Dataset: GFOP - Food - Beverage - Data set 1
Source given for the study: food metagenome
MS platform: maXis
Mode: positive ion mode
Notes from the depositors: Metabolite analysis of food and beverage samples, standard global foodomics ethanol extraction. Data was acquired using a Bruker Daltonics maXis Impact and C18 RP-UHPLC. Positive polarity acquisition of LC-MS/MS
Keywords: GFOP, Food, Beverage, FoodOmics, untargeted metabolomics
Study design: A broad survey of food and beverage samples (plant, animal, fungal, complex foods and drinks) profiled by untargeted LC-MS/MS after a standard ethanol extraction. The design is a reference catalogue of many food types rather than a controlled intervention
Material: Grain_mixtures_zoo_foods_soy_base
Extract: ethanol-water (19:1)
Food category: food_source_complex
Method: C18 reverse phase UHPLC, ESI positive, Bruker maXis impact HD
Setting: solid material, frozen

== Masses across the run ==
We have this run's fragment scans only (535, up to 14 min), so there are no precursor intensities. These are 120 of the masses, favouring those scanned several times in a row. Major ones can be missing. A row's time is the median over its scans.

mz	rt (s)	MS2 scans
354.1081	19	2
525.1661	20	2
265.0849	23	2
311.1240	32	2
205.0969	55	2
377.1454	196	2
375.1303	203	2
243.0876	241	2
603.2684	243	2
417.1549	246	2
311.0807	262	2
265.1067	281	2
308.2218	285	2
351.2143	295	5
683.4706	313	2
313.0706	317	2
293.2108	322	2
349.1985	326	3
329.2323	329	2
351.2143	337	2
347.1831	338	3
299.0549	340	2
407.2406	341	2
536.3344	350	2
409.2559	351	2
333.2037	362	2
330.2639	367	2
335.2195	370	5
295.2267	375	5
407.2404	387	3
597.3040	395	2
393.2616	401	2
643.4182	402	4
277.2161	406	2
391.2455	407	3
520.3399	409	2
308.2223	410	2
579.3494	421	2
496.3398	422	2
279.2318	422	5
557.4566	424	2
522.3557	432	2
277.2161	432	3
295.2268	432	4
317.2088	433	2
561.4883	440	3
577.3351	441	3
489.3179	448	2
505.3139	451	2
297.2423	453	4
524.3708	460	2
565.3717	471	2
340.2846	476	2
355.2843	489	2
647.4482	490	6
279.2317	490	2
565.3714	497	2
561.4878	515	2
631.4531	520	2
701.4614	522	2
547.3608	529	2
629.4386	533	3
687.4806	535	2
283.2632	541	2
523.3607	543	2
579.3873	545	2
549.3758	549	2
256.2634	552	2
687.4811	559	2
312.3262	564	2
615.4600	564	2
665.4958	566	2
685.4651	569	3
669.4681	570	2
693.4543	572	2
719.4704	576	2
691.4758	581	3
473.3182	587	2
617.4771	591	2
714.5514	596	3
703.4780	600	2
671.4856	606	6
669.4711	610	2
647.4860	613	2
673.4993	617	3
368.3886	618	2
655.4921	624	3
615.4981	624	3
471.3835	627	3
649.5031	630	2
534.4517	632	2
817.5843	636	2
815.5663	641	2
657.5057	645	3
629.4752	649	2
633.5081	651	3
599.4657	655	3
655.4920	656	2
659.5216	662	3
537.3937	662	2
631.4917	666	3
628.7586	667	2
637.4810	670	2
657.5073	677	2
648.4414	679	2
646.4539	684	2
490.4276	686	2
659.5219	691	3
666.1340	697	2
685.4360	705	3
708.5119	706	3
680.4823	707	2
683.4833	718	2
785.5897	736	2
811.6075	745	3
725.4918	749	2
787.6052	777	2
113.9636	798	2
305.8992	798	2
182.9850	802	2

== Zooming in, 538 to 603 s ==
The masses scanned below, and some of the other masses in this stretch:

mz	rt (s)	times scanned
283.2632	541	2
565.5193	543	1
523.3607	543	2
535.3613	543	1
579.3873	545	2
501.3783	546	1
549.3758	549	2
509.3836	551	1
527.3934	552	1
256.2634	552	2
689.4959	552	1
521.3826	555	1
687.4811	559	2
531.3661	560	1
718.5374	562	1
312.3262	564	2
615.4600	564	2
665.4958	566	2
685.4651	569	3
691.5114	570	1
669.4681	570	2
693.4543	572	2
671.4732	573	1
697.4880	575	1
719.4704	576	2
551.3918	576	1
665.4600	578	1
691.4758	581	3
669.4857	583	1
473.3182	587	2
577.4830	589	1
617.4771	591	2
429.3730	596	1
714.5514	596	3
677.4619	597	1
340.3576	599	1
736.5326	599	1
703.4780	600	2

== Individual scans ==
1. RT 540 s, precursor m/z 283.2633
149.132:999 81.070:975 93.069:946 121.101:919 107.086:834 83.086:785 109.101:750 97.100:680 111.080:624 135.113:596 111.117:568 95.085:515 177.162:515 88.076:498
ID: C18H35O2+; most likely C18H34O2 as [M+H]+. No structure assigned. Estimated probability 0.82.
Assigned peaks:
81.070: C6H9+
83.086: C6H11+
93.069: C7H9+
95.085: C7H11+
97.100: C7H13+
107.086: C8H11+
109.101: C8H13+
111.080: C7H11O+
111.117: C8H15+
121.101: C9H13+
149.132: C11H17+

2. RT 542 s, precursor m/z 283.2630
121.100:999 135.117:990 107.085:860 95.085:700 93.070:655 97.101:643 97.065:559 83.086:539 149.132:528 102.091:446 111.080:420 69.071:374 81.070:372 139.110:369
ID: C18H35O2+; most likely C18H34O2 as [M+H]+. No structure assigned. Estimated probability 0.84.
Assigned peaks:
81.070: C6H9+
83.086: C6H11+
93.070: C7H9+
95.085: C7H11+
97.065: C6H9O+
97.101: C7H13+
107.085: C8H11+
111.080: C7H11O+
135.117: C10H15+
149.132: C11H17+

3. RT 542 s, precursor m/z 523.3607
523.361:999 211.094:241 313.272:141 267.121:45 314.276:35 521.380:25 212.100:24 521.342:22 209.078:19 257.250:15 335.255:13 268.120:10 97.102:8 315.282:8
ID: Best ion formula, uncertain: C28H52NaO7+. Estimated probability 0.52.
Assigned peaks:
209.078: C9H14NaO4+
211.094: C9H16NaO4+
267.121: C12H20NaO5+
313.272: C19H37O3+
335.255: C19H36NaO3+
523.361: precursor

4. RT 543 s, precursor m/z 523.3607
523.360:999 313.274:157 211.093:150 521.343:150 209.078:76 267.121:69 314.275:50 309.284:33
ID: Best ion formula, uncertain: C28H52NaO7+.
Assigned peaks:
209.078: C9H14NaO4+
211.093: C9H16NaO4+
313.274: C19H37O3+
523.360: precursor

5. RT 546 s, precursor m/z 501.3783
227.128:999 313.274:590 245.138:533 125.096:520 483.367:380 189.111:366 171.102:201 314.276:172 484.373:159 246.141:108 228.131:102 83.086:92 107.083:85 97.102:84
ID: Best ion formula, uncertain: C28H53O7+.
Assigned peaks:
97.102: C7H13+
125.096: C8H13O+
171.102: C9H15O3+
227.128: C12H19O4+
245.138: C12H21O5+
313.274: C19H37O3+
483.367: C28H51O6+ loss of H2O

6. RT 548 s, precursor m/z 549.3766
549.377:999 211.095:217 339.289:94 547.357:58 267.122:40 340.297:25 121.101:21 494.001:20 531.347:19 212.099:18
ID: Best ion formula, uncertain: C30H54NaO7+.
Assigned peaks:
121.101: C9H13+
211.095: C9H16NaO4+
267.122: C14H19O5+
339.289: C21H39O3+
549.377: precursor

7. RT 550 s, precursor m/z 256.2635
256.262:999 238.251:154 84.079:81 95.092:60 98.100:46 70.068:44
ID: Best ion formula, uncertain: C16H34NO+.

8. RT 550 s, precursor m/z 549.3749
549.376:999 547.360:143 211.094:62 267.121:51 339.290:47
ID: Ion formula C30H54NaO7+; adduct and structure open. This ion alone may not settle the call.

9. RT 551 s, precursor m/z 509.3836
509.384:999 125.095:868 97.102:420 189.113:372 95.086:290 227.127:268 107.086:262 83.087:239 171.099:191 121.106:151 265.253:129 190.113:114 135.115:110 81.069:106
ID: Best ion formula, uncertain: C30H53O6+. Estimated probability 0.59.
Assigned peaks:
81.069: C6H9+
95.086: C7H11+
107.086: C8H11+
125.095: C8H13O+
227.127: C12H19O4+
265.253: C18H33O+
509.384: precursor

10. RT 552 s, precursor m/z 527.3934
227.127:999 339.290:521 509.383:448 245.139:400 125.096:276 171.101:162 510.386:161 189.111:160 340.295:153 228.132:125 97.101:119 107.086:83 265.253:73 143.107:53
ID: Best ion formula, uncertain: C30H55O7+.
Assigned peaks:
97.101: C7H13+
107.086: C8H11+
125.096: C8H13O+
143.107: C8H15O2+
171.101: C9H15O3+
227.127: C12H19O4+
245.139: C12H21O5+
265.253: C18H33O+
339.290: C21H39O3+
509.383: C30H53O6+ loss of H2O

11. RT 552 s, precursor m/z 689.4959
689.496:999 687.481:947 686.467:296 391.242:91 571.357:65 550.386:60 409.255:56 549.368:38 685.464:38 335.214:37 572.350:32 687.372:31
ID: Best ion formula, uncertain: C41H69O8+. A better scan would help confirm this.

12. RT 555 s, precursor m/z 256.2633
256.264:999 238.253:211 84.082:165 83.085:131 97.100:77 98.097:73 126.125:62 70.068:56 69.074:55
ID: Ion formula C16H34NO+; adduct and structure open. A better scan would help confirm this.

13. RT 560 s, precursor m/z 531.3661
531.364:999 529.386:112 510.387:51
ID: Ion formula C30H52NaO6+; adduct and structure open. A better scan would help confirm this.

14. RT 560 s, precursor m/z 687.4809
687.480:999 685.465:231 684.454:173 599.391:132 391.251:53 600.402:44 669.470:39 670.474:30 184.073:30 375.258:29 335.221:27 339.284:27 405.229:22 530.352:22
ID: Best ion formula, uncertain: C39H68NaO8+.

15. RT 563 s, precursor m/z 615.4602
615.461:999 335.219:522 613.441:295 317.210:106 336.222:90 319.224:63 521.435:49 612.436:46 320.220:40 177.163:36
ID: Best ion formula, uncertain: C36H64NaO6+. Estimated probability 0.56.
Assigned peaks:
177.163: C13H21+
317.210: C20H29O3+
319.224: C18H32NaO3+
335.219: C18H32NaO4+
521.435: C36H57O2+
615.461: precursor

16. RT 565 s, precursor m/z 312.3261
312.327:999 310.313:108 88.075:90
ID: Ion formula C20H42NO+; adduct and structure open. A better scan would help confirm this.

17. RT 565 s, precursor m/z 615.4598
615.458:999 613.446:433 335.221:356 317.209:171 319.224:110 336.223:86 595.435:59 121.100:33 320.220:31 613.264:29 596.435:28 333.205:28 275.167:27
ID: Best ion formula, uncertain: C36H64NaO6+. Estimated probability 0.56.
Assigned peaks:
317.209: C18H30NaO3+
319.224: C18H32NaO3+
333.205: C20H29O4+
335.221: C20H31O4+
615.458: precursor

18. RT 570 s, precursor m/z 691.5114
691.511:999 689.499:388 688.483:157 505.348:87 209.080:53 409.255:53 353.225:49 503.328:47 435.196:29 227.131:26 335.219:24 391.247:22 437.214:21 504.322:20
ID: Ion formula C39H72NaO8+; adduct and structure open. A better scan would help confirm this.

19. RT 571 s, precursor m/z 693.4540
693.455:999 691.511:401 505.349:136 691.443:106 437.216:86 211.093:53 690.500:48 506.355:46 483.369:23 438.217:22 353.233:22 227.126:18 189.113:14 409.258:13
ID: Ion formula C37H66NaO10+; adduct and structure open. A better scan would help confirm this.

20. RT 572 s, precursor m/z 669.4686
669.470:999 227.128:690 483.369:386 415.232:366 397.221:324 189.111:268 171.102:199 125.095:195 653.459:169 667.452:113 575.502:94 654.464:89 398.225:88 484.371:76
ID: Best ion formula, uncertain: C39H66NaO7+. The call may need more than this one scan. Estimated probability 0.60.
Assigned peaks:
125.095: C6H14NaO+
171.102: C9H15O3+
189.111: C9H17O4+
227.128: C12H19O4+
483.369: C28H51O6+
669.470: precursor

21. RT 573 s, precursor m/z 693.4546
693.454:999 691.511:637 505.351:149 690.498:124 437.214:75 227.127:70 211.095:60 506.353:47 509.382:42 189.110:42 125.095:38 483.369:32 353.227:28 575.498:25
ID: Ion formula C37H66NaO10+; adduct and structure open.

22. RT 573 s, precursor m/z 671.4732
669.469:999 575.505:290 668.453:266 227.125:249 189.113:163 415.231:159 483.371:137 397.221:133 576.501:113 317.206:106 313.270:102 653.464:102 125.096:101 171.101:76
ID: Ion formula C37H67O10+; adduct and structure open. This ion alone may not settle the call. Some main peaks are unassigned, so the spectrum may be mixed.

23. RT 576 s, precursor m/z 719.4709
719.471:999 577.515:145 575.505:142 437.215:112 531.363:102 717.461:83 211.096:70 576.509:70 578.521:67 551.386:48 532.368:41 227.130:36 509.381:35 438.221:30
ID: No confident formula. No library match.

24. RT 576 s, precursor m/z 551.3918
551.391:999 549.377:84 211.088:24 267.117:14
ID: Best ion formula, uncertain: C30H56NaO7+.

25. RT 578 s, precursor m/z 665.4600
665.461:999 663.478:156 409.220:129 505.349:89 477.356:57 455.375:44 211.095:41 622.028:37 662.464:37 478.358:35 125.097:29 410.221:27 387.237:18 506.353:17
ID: Ion formula C36H66NaO9+; adduct and structure open.

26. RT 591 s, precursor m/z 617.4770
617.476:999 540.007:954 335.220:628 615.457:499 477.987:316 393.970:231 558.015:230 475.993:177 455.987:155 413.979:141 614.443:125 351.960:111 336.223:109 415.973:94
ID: Best ion formula, uncertain: C36H66NaO6+. A better scan would help confirm this. Some main peaks are unassigned, so the spectrum may be mixed.

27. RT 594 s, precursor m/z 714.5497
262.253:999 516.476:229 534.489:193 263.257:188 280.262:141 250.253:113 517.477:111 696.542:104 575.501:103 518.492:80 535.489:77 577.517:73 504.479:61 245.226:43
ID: Tentatively the lipid HexCer 34:2;O3 (C40H75NO9, [M+H]+). Estimated probability 0.52.
Assigned peaks:
245.226: C18H29+
250.253: C17H32N+
262.253: C18H32N+
280.262: C18H34NO+
516.476: C34H62NO2+
518.492: C34H64NO2+
534.489: C34H64NO3+
535.489: C38H63O+
575.501: C37H67O4+
577.517: C37H69O4+
696.542: C40H74NO8+ loss of H2O

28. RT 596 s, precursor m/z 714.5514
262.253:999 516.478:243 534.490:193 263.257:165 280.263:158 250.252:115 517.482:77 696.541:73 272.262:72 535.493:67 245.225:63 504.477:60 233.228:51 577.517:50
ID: Tentatively the lipid HexCer 34:2;O3 (C40H75NO9, [M+H]+). Estimated probability 0.53.
Assigned peaks:
250.252: C17H32N+
262.253: C18H32N+
280.263: C18H34NO+
504.477: C33H62NO2+
516.478: C34H62NO2+
577.517: C37H69O4+
696.541: C40H74NO8+ loss of H2O

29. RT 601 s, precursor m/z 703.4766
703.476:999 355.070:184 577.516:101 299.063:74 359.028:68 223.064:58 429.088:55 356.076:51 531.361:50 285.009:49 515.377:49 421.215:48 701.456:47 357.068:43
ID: No confident formula. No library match.

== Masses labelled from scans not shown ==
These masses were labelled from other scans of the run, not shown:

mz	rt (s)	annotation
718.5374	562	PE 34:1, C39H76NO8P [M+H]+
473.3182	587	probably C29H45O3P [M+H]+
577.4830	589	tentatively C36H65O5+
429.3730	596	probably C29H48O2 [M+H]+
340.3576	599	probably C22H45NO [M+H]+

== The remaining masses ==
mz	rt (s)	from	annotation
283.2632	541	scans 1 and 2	probably C18H34O2 [M+H]+
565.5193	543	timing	probably [2M+H]+ of the molecule that gives 283.2632 (C18H34O2)
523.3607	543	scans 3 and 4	tentatively C28H52NaO7+
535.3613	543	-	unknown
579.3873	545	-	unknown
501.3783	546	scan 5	tentatively C28H53O7+
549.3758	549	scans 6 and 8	tentatively C30H54NaO7+
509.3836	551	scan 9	tentatively C30H53O6+
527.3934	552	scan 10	tentatively C30H55O7+
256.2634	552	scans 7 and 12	tentatively C16H34NO+
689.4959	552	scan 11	tentatively C41H69O8+
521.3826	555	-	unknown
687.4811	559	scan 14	tentatively C39H68NaO8+
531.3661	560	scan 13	probably C30H52NaO6+
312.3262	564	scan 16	probably C20H42NO+
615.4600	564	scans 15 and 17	tentatively C36H64NaO6+
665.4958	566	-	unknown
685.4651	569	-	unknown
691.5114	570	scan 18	probably C39H72NaO8+
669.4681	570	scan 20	tentatively C39H66NaO7+
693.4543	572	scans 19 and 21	probably C37H66NaO10+
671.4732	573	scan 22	probably C37H67O10+ (the spectrum may be mixed)
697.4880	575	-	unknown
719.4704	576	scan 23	unknown
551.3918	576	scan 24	tentatively C30H56NaO7+
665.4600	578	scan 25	probably C36H66NaO9+
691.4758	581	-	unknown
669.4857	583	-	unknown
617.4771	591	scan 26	tentatively C36H66NaO6+ (the spectrum may be mixed)
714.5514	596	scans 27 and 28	tentatively HexCer 34:2;O3, C40H75NO9 [M+H]+
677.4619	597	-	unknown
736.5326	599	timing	probably [M+Na]+ of the molecule that gives 714.5514 (tentatively HexCer 34:2;O3)
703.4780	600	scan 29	unknown

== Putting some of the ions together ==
- At 541 s, 2 masses probably come from one molecule, C18H34O2: 283.2632 [M+H]+ and 565.5193 [2M+H]+.
- At 596 s, 2 masses probably come from one molecule, tentatively HexCer 34:2;O3 (C40H75NO9): 714.5514 [M+H]+ and 736.5326 [M+Na]+.